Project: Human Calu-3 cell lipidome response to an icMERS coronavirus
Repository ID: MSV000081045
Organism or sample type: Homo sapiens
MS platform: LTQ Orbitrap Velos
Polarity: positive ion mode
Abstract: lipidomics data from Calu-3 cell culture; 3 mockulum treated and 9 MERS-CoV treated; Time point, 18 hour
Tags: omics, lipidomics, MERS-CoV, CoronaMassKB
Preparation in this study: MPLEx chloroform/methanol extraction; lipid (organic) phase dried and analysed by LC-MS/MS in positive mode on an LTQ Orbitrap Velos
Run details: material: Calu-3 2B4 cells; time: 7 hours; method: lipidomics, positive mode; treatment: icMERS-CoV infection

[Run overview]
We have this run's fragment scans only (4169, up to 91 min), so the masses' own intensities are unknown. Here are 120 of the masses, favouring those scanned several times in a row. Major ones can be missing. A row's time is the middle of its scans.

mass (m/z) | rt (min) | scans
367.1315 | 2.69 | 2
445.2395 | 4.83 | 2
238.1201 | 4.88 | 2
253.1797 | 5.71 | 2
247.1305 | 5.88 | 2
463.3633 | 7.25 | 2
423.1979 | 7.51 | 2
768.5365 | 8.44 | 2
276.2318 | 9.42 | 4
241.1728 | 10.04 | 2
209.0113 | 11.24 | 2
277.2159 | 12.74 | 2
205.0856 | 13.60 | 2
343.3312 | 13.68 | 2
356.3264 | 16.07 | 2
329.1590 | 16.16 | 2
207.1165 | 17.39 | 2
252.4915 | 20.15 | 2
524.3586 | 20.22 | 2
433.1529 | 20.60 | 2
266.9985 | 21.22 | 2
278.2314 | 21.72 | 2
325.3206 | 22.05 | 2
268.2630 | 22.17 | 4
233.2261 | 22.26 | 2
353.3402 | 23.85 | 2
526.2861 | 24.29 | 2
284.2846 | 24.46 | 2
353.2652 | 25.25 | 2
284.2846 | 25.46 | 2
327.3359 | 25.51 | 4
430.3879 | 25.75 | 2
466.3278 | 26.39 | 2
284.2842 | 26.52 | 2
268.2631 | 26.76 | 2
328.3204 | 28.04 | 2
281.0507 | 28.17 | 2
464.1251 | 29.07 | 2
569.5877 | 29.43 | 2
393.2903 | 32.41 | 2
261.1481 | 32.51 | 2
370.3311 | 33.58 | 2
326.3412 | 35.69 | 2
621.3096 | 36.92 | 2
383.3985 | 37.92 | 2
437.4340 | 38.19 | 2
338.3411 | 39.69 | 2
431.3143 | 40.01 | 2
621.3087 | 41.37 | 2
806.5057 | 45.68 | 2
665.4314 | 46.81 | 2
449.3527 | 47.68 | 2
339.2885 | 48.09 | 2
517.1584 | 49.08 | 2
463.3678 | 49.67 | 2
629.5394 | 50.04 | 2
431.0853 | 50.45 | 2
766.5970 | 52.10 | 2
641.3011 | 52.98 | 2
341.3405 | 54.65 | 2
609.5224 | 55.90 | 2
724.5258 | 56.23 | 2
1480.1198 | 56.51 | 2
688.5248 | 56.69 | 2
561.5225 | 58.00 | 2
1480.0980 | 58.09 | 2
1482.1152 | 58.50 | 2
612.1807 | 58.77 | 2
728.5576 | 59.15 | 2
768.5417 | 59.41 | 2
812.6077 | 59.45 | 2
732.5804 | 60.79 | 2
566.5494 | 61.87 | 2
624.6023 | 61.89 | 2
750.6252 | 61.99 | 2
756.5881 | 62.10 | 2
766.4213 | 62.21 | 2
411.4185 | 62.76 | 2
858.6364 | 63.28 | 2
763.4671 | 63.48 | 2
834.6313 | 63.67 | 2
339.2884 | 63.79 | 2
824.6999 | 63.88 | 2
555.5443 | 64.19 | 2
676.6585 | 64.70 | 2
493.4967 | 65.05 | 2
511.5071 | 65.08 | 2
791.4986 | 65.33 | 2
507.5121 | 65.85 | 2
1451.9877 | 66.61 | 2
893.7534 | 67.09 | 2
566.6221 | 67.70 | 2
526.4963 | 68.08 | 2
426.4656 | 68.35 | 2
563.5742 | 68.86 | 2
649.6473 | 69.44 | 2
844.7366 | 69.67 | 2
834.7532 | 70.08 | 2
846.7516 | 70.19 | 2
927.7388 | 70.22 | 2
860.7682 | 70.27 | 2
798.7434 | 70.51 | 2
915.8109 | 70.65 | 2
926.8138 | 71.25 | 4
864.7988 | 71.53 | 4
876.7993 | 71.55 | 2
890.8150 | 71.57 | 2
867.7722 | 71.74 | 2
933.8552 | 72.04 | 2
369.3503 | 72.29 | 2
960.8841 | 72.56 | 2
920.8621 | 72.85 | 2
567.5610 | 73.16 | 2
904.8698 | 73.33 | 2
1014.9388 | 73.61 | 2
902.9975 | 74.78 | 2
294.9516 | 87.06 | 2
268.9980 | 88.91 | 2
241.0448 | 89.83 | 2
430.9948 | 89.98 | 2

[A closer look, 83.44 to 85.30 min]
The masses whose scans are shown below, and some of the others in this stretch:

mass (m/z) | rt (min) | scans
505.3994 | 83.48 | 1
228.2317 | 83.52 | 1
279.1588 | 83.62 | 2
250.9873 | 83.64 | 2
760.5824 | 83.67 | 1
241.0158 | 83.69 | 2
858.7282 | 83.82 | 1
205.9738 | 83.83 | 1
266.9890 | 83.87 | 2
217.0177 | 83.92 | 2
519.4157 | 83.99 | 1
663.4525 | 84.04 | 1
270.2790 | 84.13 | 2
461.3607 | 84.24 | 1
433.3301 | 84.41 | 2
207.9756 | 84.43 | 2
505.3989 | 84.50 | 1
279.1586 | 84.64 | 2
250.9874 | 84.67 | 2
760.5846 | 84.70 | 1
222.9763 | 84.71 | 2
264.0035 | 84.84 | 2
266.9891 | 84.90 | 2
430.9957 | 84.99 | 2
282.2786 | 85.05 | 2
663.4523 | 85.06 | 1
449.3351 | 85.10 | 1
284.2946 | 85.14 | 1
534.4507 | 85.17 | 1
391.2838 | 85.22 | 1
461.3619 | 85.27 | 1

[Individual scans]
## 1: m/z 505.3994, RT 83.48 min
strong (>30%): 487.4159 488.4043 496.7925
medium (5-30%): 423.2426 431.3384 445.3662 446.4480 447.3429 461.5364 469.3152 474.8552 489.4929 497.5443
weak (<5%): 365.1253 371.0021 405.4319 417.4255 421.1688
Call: Ion formula probably C30H53N2O4+. This scan alone may not settle the call.

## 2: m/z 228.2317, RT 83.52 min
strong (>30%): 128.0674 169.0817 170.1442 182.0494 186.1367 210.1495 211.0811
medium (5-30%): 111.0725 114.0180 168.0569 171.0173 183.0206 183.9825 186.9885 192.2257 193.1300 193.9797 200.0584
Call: Ion formula probably C14H30NO+.

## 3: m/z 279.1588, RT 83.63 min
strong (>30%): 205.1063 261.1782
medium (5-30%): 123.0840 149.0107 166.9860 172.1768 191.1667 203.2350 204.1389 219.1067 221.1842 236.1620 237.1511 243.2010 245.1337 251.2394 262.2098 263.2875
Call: Composition C16H23O4+; not identified further. This scan alone may not settle the call. Some main peaks are unassigned, so the spectrum may be mixed.

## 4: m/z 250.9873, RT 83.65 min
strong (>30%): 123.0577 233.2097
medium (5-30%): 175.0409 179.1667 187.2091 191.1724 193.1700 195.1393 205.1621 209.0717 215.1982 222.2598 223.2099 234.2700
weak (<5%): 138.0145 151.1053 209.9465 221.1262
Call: Likely inorganic or metal-containing ion. This scan alone may not settle the call.

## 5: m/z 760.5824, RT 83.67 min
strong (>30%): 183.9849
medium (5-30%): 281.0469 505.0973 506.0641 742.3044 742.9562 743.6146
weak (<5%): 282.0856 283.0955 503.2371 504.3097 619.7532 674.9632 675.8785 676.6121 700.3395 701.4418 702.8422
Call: Ion formula probably C42H83NO8P+. Some main peaks are unassigned, so the spectrum may be mixed.

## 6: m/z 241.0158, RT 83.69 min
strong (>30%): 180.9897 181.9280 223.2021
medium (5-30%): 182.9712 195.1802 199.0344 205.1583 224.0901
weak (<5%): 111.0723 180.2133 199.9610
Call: Likely inorganic or metal-containing ion. This scan alone may not settle the call.

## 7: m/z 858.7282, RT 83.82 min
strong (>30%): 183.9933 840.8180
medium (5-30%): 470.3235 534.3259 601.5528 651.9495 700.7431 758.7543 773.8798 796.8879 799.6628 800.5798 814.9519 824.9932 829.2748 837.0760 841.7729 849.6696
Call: Ion formula probably C50H101NO7P+. This scan alone may not settle the call.

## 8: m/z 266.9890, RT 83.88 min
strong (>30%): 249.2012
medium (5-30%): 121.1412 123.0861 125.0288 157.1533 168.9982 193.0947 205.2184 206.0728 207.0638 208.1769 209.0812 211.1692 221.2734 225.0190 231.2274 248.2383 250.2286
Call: Likely inorganic or metal-containing ion. This scan alone may not settle the call.

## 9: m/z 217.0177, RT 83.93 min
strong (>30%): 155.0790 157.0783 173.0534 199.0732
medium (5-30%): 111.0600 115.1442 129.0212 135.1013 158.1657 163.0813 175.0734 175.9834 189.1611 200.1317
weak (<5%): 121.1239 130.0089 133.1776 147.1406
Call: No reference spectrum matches. No confident formula.

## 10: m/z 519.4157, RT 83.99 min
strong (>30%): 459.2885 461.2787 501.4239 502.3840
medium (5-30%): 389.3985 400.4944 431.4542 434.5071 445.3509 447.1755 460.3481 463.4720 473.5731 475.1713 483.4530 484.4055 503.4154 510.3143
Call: Ion formula probably C31H55N2O4+. This scan alone may not settle the call.

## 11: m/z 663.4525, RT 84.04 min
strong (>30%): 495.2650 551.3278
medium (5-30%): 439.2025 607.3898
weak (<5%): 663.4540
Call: Tentatively Tris(2,4-di-tert-butylphenyl)phosphate, CC(C)(C)c1ccc(OP(=O)(Oc2ccc(C(C)(C)C)cc2C(C)(C)C)Oc2ccc(C(C)(C)C)cc2C(C)(C)C)c(C(C)(C)C)c1 (C42H63O4P, [M+H]+).
Chance of each structure for C42H63O4P [M+H]+: Tris(2,4-di-tert-butylphenyl)phosphate, CC(C)(C)c1ccc(OP(=O)(Oc2ccc(C(C)(C)C)cc2C(C)(C)C)Oc2ccc(C(C)(C)C)cc2C(C)(C)C)c(C(C)(C)C)c1 (0.54) | tris(3,5-ditert-butylphenyl) phosphate, CC(C)(C)c1cc(OP(=O)(Oc2cc(C(C)(C)C)cc(C(C)(C)C)c2)Oc2cc(C(C)(C)C)cc(C(C)(C)C)c2)cc(C(C)(C)C)c1 (0.04) | not listed (0.42)
Fragment ions: m/z 663.4540 C42H64O4P+ (precursor) | m/z 607.3898 C38H56O4P+ (loss of C4H8) | m/z 551.3278 C34H48O4P+ | m/z 495.2650 C30H40O4P+ | m/z 439.2025 C26H32O4P+

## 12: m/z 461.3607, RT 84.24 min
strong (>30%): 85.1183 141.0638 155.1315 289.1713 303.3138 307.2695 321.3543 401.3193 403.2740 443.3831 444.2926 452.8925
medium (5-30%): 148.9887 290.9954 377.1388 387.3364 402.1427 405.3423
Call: Ion formula probably C29H49O4+. This scan alone may not settle the call. Some main peaks are unassigned, so the spectrum may be mixed.

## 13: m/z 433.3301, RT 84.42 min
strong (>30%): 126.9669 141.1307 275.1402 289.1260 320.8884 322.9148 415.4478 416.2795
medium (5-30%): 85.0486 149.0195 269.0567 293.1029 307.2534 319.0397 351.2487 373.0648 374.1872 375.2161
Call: Ion formula probably C27H45O4+. This scan alone may not settle the call. Some main peaks are unassigned, so the spectrum may be mixed.

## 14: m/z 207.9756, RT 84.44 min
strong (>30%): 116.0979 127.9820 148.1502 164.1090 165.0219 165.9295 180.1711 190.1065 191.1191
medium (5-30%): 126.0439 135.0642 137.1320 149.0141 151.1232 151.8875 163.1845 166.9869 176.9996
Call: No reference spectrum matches. No confident formula. Precursor loses C3H6 to 165.9295.

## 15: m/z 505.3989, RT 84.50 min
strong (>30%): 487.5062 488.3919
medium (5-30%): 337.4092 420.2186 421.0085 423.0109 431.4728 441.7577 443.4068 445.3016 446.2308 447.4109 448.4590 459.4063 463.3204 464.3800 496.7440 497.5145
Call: Ion formula probably C30H53N2O4+. This scan alone may not settle the call.

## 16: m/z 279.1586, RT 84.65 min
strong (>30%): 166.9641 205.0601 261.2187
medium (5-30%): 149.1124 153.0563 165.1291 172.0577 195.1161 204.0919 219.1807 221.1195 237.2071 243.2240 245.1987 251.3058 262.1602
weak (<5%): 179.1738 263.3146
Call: Composition C16H23O4+; not identified further. This scan alone may not settle the call. Some main peaks are unassigned, so the spectrum may be mixed.

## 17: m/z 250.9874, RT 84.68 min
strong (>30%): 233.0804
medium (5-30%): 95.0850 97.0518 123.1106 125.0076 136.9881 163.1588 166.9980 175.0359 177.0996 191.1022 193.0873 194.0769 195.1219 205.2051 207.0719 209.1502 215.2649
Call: Likely inorganic or metal-containing ion. This scan alone may not settle the call.

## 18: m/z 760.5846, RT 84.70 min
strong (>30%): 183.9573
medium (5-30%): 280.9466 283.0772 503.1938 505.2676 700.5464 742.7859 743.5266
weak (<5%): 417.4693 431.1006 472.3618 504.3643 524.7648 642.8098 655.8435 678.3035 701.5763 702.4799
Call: Ion formula probably C42H83NO8P+. This scan alone may not settle the call.

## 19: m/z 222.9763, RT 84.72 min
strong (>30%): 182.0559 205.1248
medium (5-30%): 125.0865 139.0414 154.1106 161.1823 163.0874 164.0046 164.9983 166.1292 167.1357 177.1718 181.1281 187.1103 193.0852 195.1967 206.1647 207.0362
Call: Likely inorganic or metal-containing ion. This scan alone may not settle the call.

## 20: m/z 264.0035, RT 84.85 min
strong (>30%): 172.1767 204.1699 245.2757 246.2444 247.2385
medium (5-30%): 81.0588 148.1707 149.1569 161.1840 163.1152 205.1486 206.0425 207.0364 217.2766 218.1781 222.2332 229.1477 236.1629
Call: Likely inorganic or metal-containing ion. This scan alone may not settle the call.

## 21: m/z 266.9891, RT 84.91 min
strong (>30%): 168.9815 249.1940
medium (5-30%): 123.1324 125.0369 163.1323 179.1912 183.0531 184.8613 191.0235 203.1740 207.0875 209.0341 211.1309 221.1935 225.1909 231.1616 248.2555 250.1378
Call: Likely inorganic or metal-containing ion. This scan alone may not settle the call.

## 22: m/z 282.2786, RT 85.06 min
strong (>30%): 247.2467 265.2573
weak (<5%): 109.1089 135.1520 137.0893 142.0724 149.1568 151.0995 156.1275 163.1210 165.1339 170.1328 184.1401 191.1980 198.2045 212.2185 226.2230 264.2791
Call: Ion formula probably C18H36NO+. Some main peaks are unassigned, so the spectrum may be mixed.

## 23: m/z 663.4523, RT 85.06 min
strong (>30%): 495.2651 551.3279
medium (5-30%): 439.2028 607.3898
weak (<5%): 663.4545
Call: Tentatively Tris(2,4-di-tert-butylphenyl)phosphate, CC(C)(C)c1ccc(OP(=O)(Oc2ccc(C(C)(C)C)cc2C(C)(C)C)Oc2ccc(C(C)(C)C)cc2C(C)(C)C)c(C(C)(C)C)c1 (C42H63O4P, [M+H]+). Likely class: Organic phosphoric acids and derivatives.
Chance of each structure for C42H63O4P [M+H]+: Tris(2,4-di-tert-butylphenyl)phosphate, CC(C)(C)c1ccc(OP(=O)(Oc2ccc(C(C)(C)C)cc2C(C)(C)C)Oc2ccc(C(C)(C)C)cc2C(C)(C)C)c(C(C)(C)C)c1 (0.54) | tris(3,5-ditert-butylphenyl) phosphate, CC(C)(C)c1cc(OP(=O)(Oc2cc(C(C)(C)C)cc(C(C)(C)C)c2)Oc2cc(C(C)(C)C)cc(C(C)(C)C)c2)cc(C(C)(C)C)c1 (0.04) | not listed (0.42)
Fragment ions: m/z 663.4545 C42H64O4P+ (precursor) | m/z 607.3898 C38H56O4P+ (loss of C4H8) | m/z 551.3279 C34H48O4P+ | m/z 495.2651 C30H40O4P+ | m/z 439.2028 C26H32O4P+

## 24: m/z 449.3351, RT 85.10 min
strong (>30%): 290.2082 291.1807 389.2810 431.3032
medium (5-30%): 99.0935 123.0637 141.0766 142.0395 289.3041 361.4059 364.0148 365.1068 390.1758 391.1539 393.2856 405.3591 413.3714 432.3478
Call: Ion formula probably C26H45N2O4+. This scan alone may not settle the call.

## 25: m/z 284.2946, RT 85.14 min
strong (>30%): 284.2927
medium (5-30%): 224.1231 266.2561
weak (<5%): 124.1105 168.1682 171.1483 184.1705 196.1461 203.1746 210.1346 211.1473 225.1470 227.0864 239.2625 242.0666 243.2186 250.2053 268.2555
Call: Ion formula probably C18H38NO+.

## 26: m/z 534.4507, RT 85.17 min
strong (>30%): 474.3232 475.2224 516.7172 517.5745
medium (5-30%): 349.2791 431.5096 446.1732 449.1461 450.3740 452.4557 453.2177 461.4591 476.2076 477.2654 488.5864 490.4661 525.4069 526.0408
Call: Ion formula probably C33H60NO4+.

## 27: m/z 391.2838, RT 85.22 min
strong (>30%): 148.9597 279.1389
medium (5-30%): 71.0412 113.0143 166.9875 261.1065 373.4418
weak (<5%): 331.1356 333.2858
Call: Composition C24H39O4+; not identified further. This scan alone may not settle the call. Some main peaks are unassigned, so the spectrum may be mixed.

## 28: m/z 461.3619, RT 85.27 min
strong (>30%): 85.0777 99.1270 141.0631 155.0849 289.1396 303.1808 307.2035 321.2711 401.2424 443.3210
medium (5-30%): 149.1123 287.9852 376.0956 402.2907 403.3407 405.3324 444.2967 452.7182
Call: Ion formula probably C29H49O4+. This scan alone may not settle the call. Some main peaks are unassigned, so the spectrum may be mixed.

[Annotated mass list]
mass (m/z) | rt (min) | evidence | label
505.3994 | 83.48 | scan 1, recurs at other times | tentatively C30H53N2O4+ (perhaps background, or a peak's tail)
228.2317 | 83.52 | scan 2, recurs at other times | tentatively C14H30NO+ (perhaps background, or a peak's tail)
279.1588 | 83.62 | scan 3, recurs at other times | probably C16H23O4+ (the spectrum may be mixed) (perhaps background, or a peak's tail)
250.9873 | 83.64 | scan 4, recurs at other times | probably an inorganic or metal-containing ion (perhaps background, or a peak's tail)
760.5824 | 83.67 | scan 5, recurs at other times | tentatively C42H83NO8P+ (the spectrum may be mixed) (perhaps background, or a peak's tail)
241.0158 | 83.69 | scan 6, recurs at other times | probably an inorganic or metal-containing ion (perhaps background, or a peak's tail)
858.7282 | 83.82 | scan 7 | tentatively C50H101NO7P+
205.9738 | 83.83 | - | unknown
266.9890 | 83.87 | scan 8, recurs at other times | probably an inorganic or metal-containing ion (perhaps background, or a peak's tail)
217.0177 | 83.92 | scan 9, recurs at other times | unknown (perhaps background, or a peak's tail)
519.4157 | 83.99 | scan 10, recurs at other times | tentatively C31H55N2O4+ (perhaps background, or a peak's tail)
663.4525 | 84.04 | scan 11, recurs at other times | tentatively Tris(2,4-di-tert-butylphenyl)phosphate, C42H63O4P [M+H]+, usually a lab contaminant (perhaps background, or a peak's tail)
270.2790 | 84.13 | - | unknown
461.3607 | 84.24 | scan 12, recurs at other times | tentatively C29H49O4+ (the spectrum may be mixed) (perhaps background, or a peak's tail)
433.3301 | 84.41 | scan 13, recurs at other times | tentatively C27H45O4+ (the spectrum may be mixed) (perhaps background, or a peak's tail)
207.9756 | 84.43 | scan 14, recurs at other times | unknown (perhaps background, or a peak's tail)
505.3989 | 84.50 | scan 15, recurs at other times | tentatively C30H53N2O4+ (perhaps background, or a peak's tail)
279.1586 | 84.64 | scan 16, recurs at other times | probably C16H23O4+ (the spectrum may be mixed) (perhaps background, or a peak's tail)
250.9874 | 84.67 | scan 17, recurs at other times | probably an inorganic or metal-containing ion (perhaps background, or a peak's tail)
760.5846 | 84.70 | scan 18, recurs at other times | tentatively C42H83NO8P+ (perhaps background, or a peak's tail)
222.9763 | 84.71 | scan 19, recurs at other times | probably an inorganic or metal-containing ion (perhaps background, or a peak's tail)
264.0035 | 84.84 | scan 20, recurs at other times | probably an inorganic or metal-containing ion (perhaps background, or a peak's tail)
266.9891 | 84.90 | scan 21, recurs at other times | probably an inorganic or metal-containing ion (perhaps background, or a peak's tail)
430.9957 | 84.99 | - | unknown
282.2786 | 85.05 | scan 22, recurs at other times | tentatively C18H36NO+ (the spectrum may be mixed) (perhaps background, or a peak's tail)
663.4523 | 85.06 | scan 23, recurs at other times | tentatively Tris(2,4-di-tert-butylphenyl)phosphate, C42H63O4P [M+H]+, usually a lab contaminant (perhaps background, or a peak's tail)
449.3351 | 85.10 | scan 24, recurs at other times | tentatively C26H45N2O4+ (perhaps background, or a peak's tail)
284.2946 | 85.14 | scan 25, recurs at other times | tentatively C18H38NO+ (perhaps background, or a peak's tail)
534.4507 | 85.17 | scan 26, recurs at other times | tentatively C33H60NO4+ (perhaps background, or a peak's tail)
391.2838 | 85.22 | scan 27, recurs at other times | probably C24H39O4+ (the spectrum may be mixed) (perhaps background, or a peak's tail)
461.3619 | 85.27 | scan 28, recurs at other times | tentatively C29H49O4+ (the spectrum may be mixed) (perhaps background, or a peak's tail)